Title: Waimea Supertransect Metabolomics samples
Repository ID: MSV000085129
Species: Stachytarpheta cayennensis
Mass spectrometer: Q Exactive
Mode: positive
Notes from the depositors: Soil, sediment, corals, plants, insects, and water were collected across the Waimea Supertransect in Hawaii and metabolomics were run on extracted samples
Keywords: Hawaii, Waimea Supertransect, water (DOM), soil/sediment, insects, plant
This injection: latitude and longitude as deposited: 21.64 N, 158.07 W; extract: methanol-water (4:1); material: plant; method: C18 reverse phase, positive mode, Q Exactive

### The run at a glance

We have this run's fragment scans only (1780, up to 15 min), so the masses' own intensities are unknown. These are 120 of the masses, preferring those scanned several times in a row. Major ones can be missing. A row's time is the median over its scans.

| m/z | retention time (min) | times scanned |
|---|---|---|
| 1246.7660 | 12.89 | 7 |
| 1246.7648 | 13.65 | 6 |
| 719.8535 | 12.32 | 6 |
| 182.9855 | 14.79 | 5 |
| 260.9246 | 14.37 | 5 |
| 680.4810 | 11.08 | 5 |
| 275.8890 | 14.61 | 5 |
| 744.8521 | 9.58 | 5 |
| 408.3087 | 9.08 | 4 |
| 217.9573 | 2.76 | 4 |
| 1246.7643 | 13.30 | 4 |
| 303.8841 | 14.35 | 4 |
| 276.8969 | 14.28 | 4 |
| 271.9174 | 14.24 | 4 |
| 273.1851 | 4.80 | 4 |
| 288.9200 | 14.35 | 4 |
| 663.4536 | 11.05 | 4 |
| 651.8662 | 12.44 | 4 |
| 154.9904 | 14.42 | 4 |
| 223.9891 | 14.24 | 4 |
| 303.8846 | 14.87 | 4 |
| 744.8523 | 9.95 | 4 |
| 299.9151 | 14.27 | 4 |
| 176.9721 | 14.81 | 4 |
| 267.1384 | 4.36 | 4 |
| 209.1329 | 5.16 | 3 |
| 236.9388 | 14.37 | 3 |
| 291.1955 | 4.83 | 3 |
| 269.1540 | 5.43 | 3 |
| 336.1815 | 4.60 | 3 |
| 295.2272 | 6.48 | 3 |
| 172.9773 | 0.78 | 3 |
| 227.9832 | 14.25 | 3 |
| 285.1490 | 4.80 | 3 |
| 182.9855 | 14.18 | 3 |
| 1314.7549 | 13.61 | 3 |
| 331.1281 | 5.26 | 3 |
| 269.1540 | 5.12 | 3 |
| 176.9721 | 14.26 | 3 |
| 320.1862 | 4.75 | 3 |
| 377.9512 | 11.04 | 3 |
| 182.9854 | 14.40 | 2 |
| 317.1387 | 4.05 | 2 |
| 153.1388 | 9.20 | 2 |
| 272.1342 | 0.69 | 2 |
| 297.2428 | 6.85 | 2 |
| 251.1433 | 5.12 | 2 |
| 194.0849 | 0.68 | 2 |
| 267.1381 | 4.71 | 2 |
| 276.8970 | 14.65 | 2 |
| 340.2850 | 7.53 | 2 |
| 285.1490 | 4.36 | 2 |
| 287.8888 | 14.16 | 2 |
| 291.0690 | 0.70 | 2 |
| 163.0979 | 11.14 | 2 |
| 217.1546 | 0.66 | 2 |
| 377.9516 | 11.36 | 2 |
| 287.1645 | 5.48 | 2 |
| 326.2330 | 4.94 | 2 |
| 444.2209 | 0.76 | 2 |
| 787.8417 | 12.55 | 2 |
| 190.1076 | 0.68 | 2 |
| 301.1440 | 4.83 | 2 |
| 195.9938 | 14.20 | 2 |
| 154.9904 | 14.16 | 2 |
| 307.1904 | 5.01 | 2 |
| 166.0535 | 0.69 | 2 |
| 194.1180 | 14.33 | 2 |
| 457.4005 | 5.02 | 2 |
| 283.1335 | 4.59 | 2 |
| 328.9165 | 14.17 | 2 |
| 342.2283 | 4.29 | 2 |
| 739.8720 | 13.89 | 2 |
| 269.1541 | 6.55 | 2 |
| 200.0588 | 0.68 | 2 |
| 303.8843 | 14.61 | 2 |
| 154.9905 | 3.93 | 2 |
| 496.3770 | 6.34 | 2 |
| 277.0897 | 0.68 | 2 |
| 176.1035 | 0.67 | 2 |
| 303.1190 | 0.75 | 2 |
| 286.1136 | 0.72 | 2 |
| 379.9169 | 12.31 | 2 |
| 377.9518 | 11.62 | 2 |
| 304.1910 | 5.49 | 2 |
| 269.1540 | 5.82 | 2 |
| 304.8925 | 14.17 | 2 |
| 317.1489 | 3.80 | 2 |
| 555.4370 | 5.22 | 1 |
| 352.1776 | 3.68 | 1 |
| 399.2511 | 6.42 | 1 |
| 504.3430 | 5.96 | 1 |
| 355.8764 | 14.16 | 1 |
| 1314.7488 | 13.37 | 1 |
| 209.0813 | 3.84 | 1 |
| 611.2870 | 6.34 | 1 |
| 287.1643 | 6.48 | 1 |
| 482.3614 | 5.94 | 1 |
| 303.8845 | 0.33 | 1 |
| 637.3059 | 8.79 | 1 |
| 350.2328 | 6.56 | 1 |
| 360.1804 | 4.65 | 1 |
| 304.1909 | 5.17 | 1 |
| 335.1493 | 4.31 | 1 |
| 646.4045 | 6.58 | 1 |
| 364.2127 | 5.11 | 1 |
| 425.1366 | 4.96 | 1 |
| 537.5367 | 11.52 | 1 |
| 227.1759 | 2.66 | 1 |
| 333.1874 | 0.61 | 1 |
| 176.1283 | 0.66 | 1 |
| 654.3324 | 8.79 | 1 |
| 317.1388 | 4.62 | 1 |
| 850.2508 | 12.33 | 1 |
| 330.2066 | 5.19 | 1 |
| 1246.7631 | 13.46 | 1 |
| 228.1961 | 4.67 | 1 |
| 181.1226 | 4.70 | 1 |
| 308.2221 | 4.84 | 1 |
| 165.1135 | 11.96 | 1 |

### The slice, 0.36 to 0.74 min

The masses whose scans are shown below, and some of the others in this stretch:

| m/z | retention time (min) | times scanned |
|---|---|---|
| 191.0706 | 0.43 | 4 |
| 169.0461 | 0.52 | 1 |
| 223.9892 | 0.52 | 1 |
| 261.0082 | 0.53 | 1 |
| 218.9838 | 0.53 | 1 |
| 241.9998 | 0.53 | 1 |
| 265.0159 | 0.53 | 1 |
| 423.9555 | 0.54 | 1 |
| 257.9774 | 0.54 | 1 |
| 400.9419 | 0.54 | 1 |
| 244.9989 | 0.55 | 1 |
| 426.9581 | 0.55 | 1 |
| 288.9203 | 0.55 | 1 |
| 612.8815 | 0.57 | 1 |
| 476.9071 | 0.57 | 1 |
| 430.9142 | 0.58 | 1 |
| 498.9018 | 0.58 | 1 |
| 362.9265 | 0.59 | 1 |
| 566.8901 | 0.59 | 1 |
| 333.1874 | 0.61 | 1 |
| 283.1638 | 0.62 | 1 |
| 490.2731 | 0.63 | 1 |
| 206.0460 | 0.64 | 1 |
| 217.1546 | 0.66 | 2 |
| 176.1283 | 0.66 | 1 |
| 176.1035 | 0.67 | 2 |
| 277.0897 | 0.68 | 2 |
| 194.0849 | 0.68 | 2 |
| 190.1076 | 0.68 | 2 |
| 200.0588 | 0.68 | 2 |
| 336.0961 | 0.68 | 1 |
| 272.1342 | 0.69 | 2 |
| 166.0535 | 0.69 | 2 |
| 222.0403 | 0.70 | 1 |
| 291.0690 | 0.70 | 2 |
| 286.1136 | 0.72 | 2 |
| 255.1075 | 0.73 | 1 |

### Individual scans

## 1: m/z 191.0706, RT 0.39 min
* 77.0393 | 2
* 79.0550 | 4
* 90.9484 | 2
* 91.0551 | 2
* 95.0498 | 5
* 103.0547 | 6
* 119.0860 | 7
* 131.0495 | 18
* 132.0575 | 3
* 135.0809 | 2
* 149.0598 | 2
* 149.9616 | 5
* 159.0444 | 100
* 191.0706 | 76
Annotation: Composition C11H11O3+; not identified further. Confidence 1.00.
Annotated peaks:
- 191.0706 precursor
- 159.0444 C10H7O2+ (CH4O lost)
- 131.0495 C9H7O+ (C2H4O2 lost)
- 119.0860 C9H11+ (C2O3 lost)
- 103.0547 C8H7+ (C3H4O3 lost)
- 95.0498 C6H7O+ (C5H4O2 lost)
- 79.0550 C6H7+

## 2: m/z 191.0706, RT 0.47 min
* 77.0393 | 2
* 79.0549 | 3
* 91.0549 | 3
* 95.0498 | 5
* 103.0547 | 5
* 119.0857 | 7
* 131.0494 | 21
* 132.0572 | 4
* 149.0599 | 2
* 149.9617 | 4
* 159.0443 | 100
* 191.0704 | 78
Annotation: Composition C11H11O3+; not identified further. Confidence 1.00.
Annotated peaks:
- 191.0704 precursor
- 159.0443 C10H7O2+ (CH4O lost)
- 131.0494 C9H7O+ (C2H4O2 lost)
- 119.0857 C9H11+ (C2O3 lost)
- 103.0547 C8H7+ (C3H4O3 lost)
- 95.0498 C6H7O+ (C5H4O2 lost)

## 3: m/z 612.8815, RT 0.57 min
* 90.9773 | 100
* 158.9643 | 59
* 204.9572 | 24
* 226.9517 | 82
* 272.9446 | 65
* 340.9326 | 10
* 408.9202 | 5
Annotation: Likely inorganic or metal-containing ion. Confidence 0.80.

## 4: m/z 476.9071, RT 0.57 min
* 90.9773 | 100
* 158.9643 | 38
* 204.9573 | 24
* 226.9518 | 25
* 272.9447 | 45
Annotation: Likely inorganic or metal-containing ion. Confidence 0.80.

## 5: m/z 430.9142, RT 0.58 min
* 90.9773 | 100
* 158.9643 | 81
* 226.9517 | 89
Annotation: Likely salt cluster ion. Confidence 0.84.

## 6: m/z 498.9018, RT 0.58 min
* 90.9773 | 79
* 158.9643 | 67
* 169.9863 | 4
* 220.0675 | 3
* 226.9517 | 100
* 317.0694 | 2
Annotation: Likely salt cluster ion. Confidence 0.96.

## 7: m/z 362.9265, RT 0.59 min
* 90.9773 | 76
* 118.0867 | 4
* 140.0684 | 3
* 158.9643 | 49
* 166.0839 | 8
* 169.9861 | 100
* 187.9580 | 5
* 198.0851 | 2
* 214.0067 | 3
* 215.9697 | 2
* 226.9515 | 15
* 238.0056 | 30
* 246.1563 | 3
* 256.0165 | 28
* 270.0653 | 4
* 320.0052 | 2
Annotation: Likely salt cluster ion. This scan alone may not settle the call. Confidence 0.92.

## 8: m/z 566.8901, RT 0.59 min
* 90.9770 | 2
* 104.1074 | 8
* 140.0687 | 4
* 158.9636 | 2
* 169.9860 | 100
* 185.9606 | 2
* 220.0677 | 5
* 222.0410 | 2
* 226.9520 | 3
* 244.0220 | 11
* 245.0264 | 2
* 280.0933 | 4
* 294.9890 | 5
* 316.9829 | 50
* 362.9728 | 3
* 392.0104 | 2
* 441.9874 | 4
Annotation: Likely salt cluster ion. This scan alone may not settle the call. Confidence 0.78.

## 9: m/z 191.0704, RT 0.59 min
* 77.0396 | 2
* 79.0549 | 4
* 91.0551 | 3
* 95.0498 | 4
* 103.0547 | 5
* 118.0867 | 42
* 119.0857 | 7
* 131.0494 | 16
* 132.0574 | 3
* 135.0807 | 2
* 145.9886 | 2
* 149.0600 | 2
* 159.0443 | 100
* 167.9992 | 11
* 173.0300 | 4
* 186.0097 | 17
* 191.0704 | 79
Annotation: Composition C11H11O3+; not identified further. Confidence 1.00.
Annotated peaks:
- 191.0704 precursor
- 159.0443 C10H7O2+ (CH4O lost)
- 131.0494 C9H7O+ (C2H4O2 lost)
- 119.0857 C9H11+ (C2O3 lost)
- 103.0547 C8H7+ (C3H4O3 lost)

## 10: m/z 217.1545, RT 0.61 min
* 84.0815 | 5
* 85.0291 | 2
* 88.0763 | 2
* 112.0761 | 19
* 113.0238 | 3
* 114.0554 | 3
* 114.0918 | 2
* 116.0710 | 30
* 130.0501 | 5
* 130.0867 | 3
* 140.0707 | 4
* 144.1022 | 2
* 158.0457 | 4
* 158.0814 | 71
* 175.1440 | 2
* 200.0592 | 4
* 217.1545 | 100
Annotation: Composition C10H21N2O3+; not identified further. Confidence 1.00. Likely class: Carboxylic acids and derivatives.
Annotated peaks:
- 217.1545 precursor
- 158.0814 C7H12NO3+ (C3H9N lost)
- 140.0707 C7H10NO2+
- 130.0501 C5H8NO3+ (C5H13N lost)
- 116.0710 C5H10NO2+
- 113.0238 C5H5O3+
- 112.0761 C6H10NO+
- 84.0815 C5H10N+

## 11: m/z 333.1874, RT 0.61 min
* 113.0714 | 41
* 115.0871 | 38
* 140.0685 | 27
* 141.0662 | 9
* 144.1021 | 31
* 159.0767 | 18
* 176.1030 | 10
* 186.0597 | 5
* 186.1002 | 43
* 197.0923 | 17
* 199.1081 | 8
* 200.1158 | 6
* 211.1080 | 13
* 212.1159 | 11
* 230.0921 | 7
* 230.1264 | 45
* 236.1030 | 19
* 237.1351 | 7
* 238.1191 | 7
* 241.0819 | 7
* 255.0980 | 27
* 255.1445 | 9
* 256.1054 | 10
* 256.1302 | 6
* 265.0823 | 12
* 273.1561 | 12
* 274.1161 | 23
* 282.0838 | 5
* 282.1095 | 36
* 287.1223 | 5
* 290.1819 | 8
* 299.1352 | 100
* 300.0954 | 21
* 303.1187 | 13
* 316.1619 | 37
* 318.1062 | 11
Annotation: Losses from the precursor: NH3 to 316.1619.

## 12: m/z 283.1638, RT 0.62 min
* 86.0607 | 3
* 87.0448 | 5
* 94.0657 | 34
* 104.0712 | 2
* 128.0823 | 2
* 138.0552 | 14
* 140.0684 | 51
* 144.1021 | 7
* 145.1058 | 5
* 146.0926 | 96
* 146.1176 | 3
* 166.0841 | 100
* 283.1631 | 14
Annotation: Best ion formula, uncertain: C12H24N2NaO4+. This scan alone may not settle the call. Confidence 0.79.
Annotated peaks:
- 283.1631 precursor
- 166.0841 C7H13NNaO2+
- 144.1021 C7H14NO2+
- 140.0684 C5H11NNaO2+
- 138.0552 C7H8NO2+
- 94.0657 C6H8N+
- 87.0448 C4H7O2+

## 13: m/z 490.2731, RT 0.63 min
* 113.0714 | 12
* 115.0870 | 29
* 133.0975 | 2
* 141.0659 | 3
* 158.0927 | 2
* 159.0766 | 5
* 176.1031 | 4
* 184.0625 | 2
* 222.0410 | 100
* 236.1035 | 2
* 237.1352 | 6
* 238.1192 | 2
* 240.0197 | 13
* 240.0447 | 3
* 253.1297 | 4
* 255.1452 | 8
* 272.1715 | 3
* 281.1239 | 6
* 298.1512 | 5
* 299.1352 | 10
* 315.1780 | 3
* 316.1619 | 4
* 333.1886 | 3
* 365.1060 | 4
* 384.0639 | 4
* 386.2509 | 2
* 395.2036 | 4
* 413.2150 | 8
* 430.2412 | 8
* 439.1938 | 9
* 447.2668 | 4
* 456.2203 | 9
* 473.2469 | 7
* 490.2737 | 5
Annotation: Unassigned.

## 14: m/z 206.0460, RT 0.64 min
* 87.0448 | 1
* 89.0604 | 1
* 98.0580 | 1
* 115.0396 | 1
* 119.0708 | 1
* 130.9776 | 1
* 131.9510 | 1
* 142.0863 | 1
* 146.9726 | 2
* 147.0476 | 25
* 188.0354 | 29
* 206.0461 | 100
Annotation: C5H13NNaO4S+; most likely C5H13NO4S as [M+Na]+. No structure assigned. Confidence 0.73. Likely class: Organic sulfonic acids and derivatives.
Ranked candidates for C5H13NO4S [M+Na]+:
- 0.12 2-(2-hydroxypropylamino)ethanesulfonic acid, CC(O)CNCCS(=O)(=O)O (in silico)
- 0.88 something else
Annotated peaks:
- 206.0461 precursor
- 188.0354 C5H11NNaO3S+ (H2O lost)
- 146.9726 C2H4NaO4S+ (C3H9N lost)
- 130.9776 C2H4NaO3S+ (C3H9NO lost)
- 119.0708 C5H11O3+ (H2NNaOS lost)
- 98.0580 C3H9NNaO+
- 87.0448 C4H7O2+

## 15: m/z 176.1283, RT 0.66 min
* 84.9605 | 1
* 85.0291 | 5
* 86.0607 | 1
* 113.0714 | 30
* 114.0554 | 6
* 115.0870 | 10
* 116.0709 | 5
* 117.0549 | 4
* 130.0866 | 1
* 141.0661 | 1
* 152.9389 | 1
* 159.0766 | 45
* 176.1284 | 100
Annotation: Best ion formula, uncertain: C8H18NO3+.

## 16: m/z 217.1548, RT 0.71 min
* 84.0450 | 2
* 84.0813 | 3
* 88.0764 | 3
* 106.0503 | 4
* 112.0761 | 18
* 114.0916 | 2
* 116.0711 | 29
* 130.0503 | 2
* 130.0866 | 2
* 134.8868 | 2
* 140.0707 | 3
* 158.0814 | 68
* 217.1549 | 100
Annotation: Composition C10H21N2O3+; not identified further. Confidence 1.00. Likely class: Carboxylic acids and derivatives.
Annotated peaks:
- 217.1549 precursor
- 158.0814 C7H12NO3+ (C3H9N lost)
- 140.0707 C7H10NO2+
- 116.0711 C5H10NO2+
- 112.0761 C6H10NO+
- 106.0503 C3H8NO3+
- 88.0764 C4H10NO+

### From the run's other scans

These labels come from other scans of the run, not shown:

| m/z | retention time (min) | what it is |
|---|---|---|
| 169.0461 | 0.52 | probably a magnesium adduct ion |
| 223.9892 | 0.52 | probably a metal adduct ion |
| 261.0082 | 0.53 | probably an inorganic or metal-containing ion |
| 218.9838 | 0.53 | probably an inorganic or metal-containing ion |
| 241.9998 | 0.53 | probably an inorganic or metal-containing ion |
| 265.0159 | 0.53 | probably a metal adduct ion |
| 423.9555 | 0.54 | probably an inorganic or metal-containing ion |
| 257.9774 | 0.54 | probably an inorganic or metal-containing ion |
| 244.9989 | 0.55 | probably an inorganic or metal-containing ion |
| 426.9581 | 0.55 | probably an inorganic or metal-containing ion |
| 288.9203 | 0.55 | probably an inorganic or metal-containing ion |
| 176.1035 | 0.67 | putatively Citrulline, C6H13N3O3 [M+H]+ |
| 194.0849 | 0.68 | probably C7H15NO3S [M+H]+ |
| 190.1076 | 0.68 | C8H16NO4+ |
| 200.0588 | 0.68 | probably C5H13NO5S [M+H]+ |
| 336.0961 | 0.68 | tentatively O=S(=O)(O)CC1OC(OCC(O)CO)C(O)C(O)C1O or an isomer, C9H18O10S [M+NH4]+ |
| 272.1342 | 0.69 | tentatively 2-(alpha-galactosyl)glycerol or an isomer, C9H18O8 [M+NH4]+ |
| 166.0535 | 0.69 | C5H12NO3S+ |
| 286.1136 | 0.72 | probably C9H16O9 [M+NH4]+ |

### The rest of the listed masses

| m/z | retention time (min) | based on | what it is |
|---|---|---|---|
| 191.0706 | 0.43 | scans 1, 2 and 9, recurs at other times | C11H11O3+ (perhaps background, or a peak's tail) |
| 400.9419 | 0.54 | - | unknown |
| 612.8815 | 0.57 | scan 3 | probably an inorganic or metal-containing ion |
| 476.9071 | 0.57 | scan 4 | probably an inorganic or metal-containing ion |
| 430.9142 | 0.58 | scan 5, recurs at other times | probably a salt cluster ion (perhaps background, or a peak's tail) |
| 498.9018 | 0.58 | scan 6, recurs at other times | probably a salt cluster ion (perhaps background, or a peak's tail) |
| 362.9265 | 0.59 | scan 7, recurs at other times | probably a salt cluster ion (perhaps background, or a peak's tail) |
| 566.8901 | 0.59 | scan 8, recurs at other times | probably a salt cluster ion (perhaps background, or a peak's tail) |
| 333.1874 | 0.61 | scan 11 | unknown |
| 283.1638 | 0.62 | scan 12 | tentatively C12H24N2NaO4+ |
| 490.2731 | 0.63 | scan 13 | unknown |
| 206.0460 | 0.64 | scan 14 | probably C5H13NO4S [M+Na]+ |
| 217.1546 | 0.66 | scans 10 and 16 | C10H21N2O3+ |
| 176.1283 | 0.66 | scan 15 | tentatively C8H18NO3+ |
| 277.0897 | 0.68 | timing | probably [M+Na]+ of the molecule that gives 272.1342 (tentatively 2-(alpha-galactosyl)glycerol or an isomer) |
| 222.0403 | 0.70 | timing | probably [M+Na]+ of the molecule that gives 200.0588 (C5H13NO5S) |
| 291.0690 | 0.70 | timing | probably [M+Na]+ of the molecule that gives 286.1136 (C9H16O9) |
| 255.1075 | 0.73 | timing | probably [M+H]+ of the molecule that gives 272.1342 (tentatively 2-(alpha-galactosyl)glycerol or an isomer) |

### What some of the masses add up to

- At 0.68 min, 2 masses probably come from one molecule, C5H13NO5S: 200.0588 [M+H]+ and 222.0403 [M+Na]+.
- At 0.69 min, 3 masses probably come from one molecule, tentatively 2-(alpha-galactosyl)glycerol or an isomer (C9H18O8): 272.1342 [M+NH4]+, 255.1075 [M+H]+ and 277.0897 [M+Na]+.
- At 0.72 min, 2 masses probably come from one molecule, C9H16O9: 286.1136 [M+NH4]+ and 291.0690 [M+Na]+.